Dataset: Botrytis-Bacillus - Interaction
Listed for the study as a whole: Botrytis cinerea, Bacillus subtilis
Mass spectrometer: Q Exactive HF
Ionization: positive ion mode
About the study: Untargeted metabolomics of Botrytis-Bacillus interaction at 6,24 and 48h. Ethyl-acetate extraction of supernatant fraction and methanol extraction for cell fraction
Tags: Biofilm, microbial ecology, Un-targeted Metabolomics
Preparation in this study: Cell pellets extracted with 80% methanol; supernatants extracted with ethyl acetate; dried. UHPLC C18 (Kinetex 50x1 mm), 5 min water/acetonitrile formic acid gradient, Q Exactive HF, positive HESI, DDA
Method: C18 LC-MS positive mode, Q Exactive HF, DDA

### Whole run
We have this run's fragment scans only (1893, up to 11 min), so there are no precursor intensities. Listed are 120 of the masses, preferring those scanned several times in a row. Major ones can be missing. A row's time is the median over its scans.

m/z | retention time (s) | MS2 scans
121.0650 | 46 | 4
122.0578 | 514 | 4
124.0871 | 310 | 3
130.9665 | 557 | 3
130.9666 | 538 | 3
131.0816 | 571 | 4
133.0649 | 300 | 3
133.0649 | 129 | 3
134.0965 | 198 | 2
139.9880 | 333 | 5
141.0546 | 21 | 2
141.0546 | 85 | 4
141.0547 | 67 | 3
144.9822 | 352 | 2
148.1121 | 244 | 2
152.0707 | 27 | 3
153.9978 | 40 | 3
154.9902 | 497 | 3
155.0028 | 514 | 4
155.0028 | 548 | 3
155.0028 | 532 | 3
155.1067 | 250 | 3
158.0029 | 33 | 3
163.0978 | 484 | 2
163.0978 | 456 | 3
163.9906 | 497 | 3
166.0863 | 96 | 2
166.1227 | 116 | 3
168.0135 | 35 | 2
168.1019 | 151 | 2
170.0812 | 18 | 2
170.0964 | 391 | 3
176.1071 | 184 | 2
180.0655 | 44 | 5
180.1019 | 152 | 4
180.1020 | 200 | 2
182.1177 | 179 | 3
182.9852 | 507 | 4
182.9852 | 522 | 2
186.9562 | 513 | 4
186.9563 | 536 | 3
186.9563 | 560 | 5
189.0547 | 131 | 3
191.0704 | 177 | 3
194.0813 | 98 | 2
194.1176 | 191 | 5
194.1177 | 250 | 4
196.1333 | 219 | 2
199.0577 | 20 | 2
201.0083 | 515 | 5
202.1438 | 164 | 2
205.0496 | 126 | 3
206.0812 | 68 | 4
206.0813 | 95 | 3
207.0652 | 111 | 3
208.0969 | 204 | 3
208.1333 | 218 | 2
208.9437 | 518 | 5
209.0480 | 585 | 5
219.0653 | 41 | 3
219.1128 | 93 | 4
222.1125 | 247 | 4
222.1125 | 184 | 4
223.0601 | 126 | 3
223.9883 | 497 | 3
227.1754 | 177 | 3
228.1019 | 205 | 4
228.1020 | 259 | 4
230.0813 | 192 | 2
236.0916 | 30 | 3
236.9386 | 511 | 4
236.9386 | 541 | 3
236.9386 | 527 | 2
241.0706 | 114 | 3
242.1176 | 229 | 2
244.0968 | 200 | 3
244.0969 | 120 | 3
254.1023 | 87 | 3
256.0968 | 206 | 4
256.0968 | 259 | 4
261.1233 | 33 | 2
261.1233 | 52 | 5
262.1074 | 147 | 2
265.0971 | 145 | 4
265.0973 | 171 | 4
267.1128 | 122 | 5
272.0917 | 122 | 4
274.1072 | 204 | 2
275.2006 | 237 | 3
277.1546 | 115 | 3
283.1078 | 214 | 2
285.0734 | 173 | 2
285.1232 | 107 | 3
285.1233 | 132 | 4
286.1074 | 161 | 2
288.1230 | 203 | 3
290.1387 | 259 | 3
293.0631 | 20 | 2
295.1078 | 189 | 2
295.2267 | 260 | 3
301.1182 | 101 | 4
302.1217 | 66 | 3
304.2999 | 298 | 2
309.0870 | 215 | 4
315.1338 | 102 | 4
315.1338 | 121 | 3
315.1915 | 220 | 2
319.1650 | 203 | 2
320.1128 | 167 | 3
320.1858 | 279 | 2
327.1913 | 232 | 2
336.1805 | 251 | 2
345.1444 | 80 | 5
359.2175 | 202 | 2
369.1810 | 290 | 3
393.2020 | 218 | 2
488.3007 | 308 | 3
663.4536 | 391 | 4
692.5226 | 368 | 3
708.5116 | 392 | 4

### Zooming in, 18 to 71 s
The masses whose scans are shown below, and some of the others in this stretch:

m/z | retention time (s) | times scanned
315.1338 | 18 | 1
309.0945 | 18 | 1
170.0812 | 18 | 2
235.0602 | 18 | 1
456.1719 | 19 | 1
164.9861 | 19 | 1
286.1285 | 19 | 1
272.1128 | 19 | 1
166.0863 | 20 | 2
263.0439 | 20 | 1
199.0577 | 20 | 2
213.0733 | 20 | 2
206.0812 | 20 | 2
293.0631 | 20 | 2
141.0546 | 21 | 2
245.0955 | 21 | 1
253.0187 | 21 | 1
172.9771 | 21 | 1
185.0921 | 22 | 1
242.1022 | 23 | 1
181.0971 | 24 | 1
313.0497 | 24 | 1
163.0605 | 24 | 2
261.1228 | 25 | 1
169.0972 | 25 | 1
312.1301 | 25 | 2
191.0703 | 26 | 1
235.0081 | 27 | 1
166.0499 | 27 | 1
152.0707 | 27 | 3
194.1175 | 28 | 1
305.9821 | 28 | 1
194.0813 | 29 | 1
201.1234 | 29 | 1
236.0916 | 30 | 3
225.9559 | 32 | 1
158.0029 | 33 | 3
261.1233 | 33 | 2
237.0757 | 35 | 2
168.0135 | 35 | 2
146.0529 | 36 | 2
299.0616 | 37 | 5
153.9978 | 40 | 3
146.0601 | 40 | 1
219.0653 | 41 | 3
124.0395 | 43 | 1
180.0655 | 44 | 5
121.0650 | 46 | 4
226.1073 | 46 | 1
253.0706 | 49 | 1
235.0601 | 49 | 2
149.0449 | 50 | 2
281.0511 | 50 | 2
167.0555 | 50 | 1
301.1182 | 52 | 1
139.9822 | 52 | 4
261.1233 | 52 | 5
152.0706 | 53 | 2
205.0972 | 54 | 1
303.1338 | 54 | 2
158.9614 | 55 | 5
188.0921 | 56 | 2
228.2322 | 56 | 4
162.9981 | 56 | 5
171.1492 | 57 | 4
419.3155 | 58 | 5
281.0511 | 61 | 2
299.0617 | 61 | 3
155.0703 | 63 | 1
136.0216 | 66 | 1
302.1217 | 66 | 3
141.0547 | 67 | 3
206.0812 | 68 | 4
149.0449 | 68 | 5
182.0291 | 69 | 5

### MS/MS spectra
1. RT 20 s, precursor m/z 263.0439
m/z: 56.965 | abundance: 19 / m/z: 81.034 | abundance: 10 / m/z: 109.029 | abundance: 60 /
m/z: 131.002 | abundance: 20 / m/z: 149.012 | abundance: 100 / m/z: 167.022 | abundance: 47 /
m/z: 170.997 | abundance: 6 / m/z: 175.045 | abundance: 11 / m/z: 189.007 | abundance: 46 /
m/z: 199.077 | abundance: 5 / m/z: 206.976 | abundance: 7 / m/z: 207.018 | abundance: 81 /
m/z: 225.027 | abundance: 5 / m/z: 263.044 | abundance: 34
Likely metal adduct ion. (p = 0.53)

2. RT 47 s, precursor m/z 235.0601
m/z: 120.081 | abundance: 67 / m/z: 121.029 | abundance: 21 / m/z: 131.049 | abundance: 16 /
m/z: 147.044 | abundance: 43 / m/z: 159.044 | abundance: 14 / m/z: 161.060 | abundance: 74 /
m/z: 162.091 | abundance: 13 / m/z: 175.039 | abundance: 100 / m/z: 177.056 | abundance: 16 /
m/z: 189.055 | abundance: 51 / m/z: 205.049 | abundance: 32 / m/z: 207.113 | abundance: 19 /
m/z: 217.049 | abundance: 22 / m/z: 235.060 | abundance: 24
Precursor loses CH2O to 205.049, CH2O2 to 189.055, C2H4O2 to 175.039, C2H2O3 to 161.060. Low-mass fragments fit 131.049 C9H7O+.

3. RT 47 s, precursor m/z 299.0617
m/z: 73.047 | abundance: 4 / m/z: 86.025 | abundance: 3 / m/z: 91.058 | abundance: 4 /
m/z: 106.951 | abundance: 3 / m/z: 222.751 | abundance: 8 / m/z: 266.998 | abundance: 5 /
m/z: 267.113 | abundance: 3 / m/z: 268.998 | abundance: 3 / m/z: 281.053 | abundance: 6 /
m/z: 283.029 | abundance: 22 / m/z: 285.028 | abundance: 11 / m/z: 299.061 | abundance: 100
Likely metal adduct ion. (p = 0.52)

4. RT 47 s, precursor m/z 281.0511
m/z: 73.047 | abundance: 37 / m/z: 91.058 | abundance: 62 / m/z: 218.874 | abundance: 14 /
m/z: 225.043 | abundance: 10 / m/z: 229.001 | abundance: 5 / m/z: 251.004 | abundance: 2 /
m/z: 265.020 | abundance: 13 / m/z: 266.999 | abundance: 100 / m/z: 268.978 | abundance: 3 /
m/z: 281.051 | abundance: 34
Likely siloxane background ion. (p = 0.95)

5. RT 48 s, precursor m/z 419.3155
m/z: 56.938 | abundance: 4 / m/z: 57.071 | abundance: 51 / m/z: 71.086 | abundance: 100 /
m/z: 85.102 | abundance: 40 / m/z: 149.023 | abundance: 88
Ion C26H43O4+, likely [M+H]+ of C26H42O4; structure open. (p = 0.98). Likely class: Benzene and substituted derivatives.
Peak formulas, by exact mass: 57.071: C4H9+; 71.086: C5H11+; 85.102: C6H13+; 149.023: C8H5O3+

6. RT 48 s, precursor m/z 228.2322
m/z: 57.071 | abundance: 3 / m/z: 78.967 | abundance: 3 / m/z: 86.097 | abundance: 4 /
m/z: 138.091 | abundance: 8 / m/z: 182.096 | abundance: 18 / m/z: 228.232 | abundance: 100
Tentative composition C14H30NO+.

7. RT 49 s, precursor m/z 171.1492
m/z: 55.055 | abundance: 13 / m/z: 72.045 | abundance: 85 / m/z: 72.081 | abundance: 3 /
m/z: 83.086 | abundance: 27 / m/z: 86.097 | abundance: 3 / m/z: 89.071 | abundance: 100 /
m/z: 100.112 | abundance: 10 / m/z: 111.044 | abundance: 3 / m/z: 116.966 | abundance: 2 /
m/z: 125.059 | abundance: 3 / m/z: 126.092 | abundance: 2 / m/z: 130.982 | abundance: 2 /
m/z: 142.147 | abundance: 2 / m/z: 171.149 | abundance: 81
Ion C9H19N2O+, likely [M+H]+ of C9H18N2O; structure open. (p = 0.89).
Possible structures for C9H18N2O [M+H]+ (probability): 3-Cyclohexyl-1,1-dimethylurea, CN(C)C(=O)NC1CCCCC1 (28%); not listed (72%)
Peak formulas, by exact mass: 55.055: C4H7+; 72.045: C3H6NO+ (C6H13N lost); 83.086: C6H11+ (C3H8N2O lost); 89.071: C3H9N2O+ (C6H10 lost); 100.112: C6H14N+ (C3H5NO lost); 171.149: C9H19N2O+ (precursor)

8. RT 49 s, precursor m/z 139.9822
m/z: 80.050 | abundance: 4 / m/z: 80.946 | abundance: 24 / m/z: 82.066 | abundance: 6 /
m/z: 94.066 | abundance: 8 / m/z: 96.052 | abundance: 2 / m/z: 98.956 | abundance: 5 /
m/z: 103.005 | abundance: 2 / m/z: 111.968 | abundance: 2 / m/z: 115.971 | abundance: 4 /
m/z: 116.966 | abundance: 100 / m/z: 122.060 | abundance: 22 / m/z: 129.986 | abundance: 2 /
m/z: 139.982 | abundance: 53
Likely inorganic or metal-containing ion. (p = 0.80)

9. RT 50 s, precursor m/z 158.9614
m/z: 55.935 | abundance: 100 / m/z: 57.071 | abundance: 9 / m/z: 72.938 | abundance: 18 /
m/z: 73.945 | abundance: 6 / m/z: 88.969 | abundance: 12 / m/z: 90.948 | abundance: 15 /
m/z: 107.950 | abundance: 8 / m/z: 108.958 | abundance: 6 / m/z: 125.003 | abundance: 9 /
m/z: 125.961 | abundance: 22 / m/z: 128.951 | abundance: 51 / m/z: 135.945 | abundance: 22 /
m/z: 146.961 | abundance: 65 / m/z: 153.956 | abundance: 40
Likely salt cluster ion. (p = 0.80)

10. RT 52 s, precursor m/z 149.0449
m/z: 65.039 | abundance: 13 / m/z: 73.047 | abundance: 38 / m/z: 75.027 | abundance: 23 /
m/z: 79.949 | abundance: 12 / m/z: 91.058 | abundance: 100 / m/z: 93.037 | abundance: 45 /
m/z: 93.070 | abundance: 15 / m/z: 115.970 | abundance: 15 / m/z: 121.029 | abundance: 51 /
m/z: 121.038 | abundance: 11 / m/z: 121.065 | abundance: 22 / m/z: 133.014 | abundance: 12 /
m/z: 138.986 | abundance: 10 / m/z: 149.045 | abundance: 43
Not annotated.

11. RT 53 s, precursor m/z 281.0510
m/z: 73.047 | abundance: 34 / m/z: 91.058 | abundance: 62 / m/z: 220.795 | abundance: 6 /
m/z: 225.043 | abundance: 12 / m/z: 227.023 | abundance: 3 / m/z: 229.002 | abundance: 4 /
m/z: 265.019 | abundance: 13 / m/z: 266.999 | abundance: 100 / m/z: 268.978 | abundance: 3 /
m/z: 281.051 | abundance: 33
Likely siloxane background ion. (p = 0.95)

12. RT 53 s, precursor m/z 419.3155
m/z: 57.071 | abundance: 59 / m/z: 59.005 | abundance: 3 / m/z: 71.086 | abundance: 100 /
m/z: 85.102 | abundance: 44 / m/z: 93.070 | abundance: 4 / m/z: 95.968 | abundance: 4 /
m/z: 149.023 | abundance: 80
Ion C26H43O4+, likely [M+H]+ of C26H42O4; structure open. (p = 0.98).
Peak formulas, by exact mass: 57.071: C4H9+; 71.086: C5H11+; 85.102: C6H13+; 149.023: C8H5O3+

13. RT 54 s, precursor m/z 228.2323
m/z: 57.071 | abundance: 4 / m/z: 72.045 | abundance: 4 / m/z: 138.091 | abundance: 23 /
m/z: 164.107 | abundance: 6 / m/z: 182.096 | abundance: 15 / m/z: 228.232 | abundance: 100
Tentative composition C14H30NO+. This scan alone may not settle the call.

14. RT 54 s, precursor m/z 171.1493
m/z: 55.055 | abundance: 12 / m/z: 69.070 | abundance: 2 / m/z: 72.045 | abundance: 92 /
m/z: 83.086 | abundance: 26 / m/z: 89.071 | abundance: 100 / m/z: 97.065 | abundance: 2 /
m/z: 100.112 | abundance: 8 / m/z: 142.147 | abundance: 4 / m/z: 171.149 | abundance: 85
Ion C9H19N2O+, likely [M+H]+ of C9H18N2O; structure open. (p = 0.90).
Possible structures for C9H18N2O [M+H]+ (probability): 3-Cyclohexyl-1,1-dimethylurea, CN(C)C(=O)NC1CCCCC1 (28%); not listed (72%)
Peak formulas, by exact mass: 55.055: C4H7+; 72.045: C3H6NO+ (C6H13N lost); 83.086: C6H11+ (C3H8N2O lost); 89.071: C3H9N2O+ (C6H10 lost); 100.112: C6H14N+ (C3H5NO lost); 171.149: C9H19N2O+ (precursor)

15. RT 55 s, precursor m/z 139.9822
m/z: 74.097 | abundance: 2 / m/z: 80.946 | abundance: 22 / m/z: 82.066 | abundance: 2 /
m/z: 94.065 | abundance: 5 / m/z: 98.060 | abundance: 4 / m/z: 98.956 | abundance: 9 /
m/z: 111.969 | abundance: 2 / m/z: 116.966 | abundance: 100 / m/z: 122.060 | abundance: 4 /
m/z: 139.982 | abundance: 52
Likely inorganic or metal-containing ion. (p = 0.80)

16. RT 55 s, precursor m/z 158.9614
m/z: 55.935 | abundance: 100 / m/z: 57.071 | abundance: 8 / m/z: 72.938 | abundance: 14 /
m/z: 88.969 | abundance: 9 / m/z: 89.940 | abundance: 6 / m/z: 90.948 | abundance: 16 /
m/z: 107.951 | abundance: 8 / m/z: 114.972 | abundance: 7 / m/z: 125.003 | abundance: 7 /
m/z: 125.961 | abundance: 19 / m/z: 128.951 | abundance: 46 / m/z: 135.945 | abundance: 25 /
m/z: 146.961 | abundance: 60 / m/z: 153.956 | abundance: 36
Likely salt cluster ion. (p = 0.80)

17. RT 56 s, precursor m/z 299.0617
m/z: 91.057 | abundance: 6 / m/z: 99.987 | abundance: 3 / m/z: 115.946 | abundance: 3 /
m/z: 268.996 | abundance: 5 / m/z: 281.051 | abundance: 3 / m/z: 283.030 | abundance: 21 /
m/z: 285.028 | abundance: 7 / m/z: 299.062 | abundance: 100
Likely metal adduct ion. (p = 0.52)

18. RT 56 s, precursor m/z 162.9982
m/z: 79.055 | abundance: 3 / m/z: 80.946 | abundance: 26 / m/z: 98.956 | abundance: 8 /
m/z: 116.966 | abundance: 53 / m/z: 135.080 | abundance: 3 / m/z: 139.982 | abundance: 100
Likely inorganic or metal-containing ion. (p = 0.80)

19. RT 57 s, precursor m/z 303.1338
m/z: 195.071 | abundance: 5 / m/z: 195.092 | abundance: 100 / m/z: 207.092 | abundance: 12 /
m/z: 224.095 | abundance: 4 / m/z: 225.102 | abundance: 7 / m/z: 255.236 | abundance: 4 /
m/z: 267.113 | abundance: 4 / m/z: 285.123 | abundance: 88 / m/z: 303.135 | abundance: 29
[M+H]+ of C16H18N2O4; best candidate, uncertain: Aspergillspin B, OCC(O)C(O)CC(O)c1nccc2c1[nH]c1ccccc12. (p = 0.54).
Possible structures for C16H18N2O4 [M+H]+ (probability): Aspergillspin B, OCC(O)C(O)CC(O)c1nccc2c1[nH]c1ccccc12 (54%); not listed (46%)
Peak formulas, by exact mass: 195.092: C13H11N2+; 207.092: C14H11N2+; 225.102: C14H13N2O+ (C2H6O3 lost); 285.123: C16H17N2O3+ (H2O lost); 303.135: C16H19N2O4+ (precursor)

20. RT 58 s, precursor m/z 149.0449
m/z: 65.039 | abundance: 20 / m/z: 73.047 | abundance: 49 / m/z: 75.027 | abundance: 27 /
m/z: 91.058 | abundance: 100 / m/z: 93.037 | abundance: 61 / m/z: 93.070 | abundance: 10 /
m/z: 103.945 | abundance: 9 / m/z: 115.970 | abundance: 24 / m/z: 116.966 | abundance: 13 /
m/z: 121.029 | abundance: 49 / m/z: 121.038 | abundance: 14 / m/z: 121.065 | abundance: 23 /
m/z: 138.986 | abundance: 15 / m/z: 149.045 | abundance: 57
Not annotated.

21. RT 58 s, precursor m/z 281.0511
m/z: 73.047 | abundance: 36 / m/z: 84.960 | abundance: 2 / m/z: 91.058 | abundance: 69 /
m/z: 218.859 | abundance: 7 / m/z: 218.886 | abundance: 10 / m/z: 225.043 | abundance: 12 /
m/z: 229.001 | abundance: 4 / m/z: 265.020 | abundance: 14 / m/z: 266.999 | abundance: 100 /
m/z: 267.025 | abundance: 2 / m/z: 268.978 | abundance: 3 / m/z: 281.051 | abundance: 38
Likely siloxane background ion. (p = 0.95)

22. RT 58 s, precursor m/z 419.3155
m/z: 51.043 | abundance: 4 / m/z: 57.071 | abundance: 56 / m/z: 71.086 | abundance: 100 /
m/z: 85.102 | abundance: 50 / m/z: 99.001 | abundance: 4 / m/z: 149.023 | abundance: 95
Ion C26H43O4+, likely [M+H]+ of C26H42O4; structure open. (p = 0.98). Likely class: Benzene and substituted derivatives.
Peak formulas, by exact mass: 57.071: C4H9+; 71.086: C5H11+; 85.102: C6H13+; 149.023: C8H5O3+

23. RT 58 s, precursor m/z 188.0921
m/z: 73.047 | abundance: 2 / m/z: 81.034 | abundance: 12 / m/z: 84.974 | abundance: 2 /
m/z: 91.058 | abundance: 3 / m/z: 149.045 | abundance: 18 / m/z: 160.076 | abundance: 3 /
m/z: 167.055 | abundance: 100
Likely siloxane background ion. (p = 0.95)

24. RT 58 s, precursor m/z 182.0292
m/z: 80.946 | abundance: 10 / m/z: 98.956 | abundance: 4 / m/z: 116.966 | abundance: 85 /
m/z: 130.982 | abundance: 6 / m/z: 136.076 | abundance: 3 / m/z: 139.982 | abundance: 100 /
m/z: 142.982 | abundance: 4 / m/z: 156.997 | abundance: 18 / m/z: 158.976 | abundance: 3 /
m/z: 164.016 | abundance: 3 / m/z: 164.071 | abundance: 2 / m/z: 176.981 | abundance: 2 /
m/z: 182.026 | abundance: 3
Likely inorganic or metal-containing ion. (p = 0.80)

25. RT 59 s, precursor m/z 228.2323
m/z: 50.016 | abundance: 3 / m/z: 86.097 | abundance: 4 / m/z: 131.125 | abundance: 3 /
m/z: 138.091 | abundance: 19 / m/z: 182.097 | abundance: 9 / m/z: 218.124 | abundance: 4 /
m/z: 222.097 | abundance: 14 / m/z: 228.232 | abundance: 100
Tentative composition C14H30NO+. This scan alone may not settle the call.

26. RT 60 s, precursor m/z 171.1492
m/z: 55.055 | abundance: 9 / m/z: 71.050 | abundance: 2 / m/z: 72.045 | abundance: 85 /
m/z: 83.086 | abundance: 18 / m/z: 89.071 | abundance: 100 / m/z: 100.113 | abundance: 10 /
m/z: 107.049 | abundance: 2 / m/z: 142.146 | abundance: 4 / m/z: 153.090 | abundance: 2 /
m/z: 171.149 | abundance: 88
Ion C9H19N2O+, likely [M+H]+ of C9H18N2O; structure open. (p = 0.90).
Possible structures for C9H18N2O [M+H]+ (probability): 3-Cyclohexyl-1,1-dimethylurea, CN(C)C(=O)NC1CCCCC1 (28%); not listed (72%)
Peak formulas, by exact mass: 55.055: C4H7+; 72.045: C3H6NO+ (C6H13N lost); 83.086: C6H11+ (C3H8N2O lost); 89.071: C3H9N2O+ (C6H10 lost); 100.113: C6H14N+ (C3H5NO lost); 171.149: C9H19N2O+ (precursor)

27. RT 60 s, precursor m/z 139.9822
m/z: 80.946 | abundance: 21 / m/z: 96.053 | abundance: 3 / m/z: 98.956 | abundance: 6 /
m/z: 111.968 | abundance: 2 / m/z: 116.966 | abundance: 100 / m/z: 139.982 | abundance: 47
Likely inorganic or metal-containing ion. (p = 0.80)

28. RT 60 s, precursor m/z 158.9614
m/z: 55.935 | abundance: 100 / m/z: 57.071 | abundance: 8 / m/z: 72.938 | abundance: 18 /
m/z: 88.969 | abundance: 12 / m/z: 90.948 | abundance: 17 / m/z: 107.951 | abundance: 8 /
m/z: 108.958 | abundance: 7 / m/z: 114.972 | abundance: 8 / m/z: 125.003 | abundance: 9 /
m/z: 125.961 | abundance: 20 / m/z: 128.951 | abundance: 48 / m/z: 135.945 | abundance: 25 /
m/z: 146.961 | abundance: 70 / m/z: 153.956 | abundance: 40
Likely salt cluster ion. (p = 0.80)

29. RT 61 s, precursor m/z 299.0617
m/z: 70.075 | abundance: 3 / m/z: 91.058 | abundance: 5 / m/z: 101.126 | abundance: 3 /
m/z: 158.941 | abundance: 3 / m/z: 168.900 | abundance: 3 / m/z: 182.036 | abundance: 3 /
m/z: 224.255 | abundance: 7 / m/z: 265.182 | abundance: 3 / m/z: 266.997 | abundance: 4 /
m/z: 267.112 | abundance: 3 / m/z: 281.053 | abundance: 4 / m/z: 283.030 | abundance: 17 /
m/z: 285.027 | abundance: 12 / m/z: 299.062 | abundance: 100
Likely metal adduct ion. (p = 0.52)

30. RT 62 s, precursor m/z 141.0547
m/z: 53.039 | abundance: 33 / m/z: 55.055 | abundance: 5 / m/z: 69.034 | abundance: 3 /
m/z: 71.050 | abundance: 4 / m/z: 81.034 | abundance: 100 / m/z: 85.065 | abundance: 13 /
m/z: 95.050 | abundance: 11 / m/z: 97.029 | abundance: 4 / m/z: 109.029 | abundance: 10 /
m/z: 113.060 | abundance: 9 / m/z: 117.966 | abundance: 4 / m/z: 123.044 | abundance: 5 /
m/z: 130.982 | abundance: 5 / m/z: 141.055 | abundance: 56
Ion C7H9O3+, likely [M+H]+ of C7H8O3; structure open. (p = 0.73).
Possible structures for C7H8O3 [M+H]+ (probability): COCc1ccc(C=O)o1 (15%); 4-methoxycyclohex-4-ene-1,2-dione, COC1=CCC(=O)C(=O)C1 (4%); 4-methoxycyclohex-4-ene-1,3-dione, COC1=CCC(=O)CC1=O (3%); not listed (78%)
Peak formulas, by exact mass: 53.039: C4H5+ (C3H4O3 lost); 55.055: C4H7+ (C3H2O3 lost); 81.034: C5H5O+ (C2H4O2 lost); 85.065: C5H9O+ (C2O2 lost); 95.050: C6H7O+ (CH2O2 lost); 109.029: C6H5O2+ (CH4O lost); 113.060: C6H9O2+ (CO lost); 123.044: C7H7O2+ (H2O lost); 141.055: C7H9O3+ (precursor)

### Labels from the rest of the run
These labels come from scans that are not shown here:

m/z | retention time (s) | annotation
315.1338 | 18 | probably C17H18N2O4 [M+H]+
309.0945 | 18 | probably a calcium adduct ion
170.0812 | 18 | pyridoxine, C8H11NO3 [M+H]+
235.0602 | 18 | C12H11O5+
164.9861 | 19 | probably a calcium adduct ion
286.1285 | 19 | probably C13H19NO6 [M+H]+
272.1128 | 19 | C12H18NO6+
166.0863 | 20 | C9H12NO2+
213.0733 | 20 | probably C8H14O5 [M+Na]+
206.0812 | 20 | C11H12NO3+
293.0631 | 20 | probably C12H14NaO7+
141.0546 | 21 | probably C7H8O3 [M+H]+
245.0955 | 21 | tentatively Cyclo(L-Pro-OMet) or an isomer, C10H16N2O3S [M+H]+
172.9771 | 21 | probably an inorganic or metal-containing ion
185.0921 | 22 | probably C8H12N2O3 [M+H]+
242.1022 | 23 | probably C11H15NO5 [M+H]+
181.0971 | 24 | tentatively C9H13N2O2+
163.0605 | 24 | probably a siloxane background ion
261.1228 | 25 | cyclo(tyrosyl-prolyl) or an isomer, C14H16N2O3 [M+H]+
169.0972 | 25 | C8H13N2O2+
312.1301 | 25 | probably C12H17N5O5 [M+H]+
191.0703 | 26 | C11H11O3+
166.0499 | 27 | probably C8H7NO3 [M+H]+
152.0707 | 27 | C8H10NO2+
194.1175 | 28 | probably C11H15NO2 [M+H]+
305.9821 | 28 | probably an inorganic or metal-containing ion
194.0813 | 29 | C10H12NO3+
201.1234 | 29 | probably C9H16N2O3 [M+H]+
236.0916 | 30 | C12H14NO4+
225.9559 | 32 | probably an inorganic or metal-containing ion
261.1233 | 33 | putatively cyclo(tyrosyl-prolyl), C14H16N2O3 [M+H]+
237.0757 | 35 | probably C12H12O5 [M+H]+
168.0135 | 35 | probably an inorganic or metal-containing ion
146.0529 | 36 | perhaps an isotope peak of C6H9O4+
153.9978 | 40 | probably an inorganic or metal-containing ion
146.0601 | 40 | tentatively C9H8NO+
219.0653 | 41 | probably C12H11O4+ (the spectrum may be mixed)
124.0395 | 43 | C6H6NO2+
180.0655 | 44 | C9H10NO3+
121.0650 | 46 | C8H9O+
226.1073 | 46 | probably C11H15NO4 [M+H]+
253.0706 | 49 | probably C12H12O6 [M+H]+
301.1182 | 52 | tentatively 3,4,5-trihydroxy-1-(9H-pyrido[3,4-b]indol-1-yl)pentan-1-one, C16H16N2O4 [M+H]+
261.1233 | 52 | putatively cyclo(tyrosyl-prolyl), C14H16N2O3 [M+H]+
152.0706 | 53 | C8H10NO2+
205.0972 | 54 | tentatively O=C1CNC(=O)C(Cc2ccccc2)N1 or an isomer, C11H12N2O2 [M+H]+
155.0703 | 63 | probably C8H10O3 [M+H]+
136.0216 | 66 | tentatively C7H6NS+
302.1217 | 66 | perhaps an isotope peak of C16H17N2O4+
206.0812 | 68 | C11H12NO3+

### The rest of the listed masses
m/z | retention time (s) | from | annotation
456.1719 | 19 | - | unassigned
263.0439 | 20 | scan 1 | probably a metal adduct ion
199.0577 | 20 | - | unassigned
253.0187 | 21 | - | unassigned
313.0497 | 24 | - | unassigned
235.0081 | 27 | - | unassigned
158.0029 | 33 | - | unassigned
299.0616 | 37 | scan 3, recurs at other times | probably a metal adduct ion (perhaps background, or a peak's tail)
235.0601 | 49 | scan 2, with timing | probably [M+H-H2O]+ of the molecule that gives 253.0706 (C12H12O6)
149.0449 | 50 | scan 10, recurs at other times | unassigned (perhaps background, or a peak's tail)
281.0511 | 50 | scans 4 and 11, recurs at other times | probably a siloxane background ion (perhaps background, or a peak's tail)
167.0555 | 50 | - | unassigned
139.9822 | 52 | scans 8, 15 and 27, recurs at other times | probably an inorganic or metal-containing ion (perhaps background, or a peak's tail)
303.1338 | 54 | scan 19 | tentatively Aspergillspin B, C16H18N2O4 [M+H]+
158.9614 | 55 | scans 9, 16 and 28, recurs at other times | probably a salt cluster ion (perhaps background, or a peak's tail)
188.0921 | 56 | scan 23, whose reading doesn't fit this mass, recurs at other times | unassigned (perhaps background, or a peak's tail)
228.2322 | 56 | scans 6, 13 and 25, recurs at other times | tentatively C14H30NO+ (perhaps background, or a peak's tail)
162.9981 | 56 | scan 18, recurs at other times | probably an inorganic or metal-containing ion (perhaps background, or a peak's tail)
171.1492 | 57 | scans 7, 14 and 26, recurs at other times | probably C9H18N2O [M+H]+ (perhaps background, or a peak's tail)
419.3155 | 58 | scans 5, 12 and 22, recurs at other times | probably C26H42O4 [M+H]+ (perhaps background, or a peak's tail)
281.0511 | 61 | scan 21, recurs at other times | probably a siloxane background ion (perhaps background, or a peak's tail)
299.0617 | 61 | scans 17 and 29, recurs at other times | probably a metal adduct ion (perhaps background, or a peak's tail)
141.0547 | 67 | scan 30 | probably C7H8O3 [M+H]+
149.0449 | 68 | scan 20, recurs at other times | unassigned (perhaps background, or a peak's tail)
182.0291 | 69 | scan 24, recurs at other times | probably an inorganic or metal-containing ion (perhaps background, or a peak's tail)

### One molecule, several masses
- At 49 s, 2 masses probably come from one molecule, C12H12O6: 253.0706 [M+H]+ and 235.0601 [M+H-H2O]+.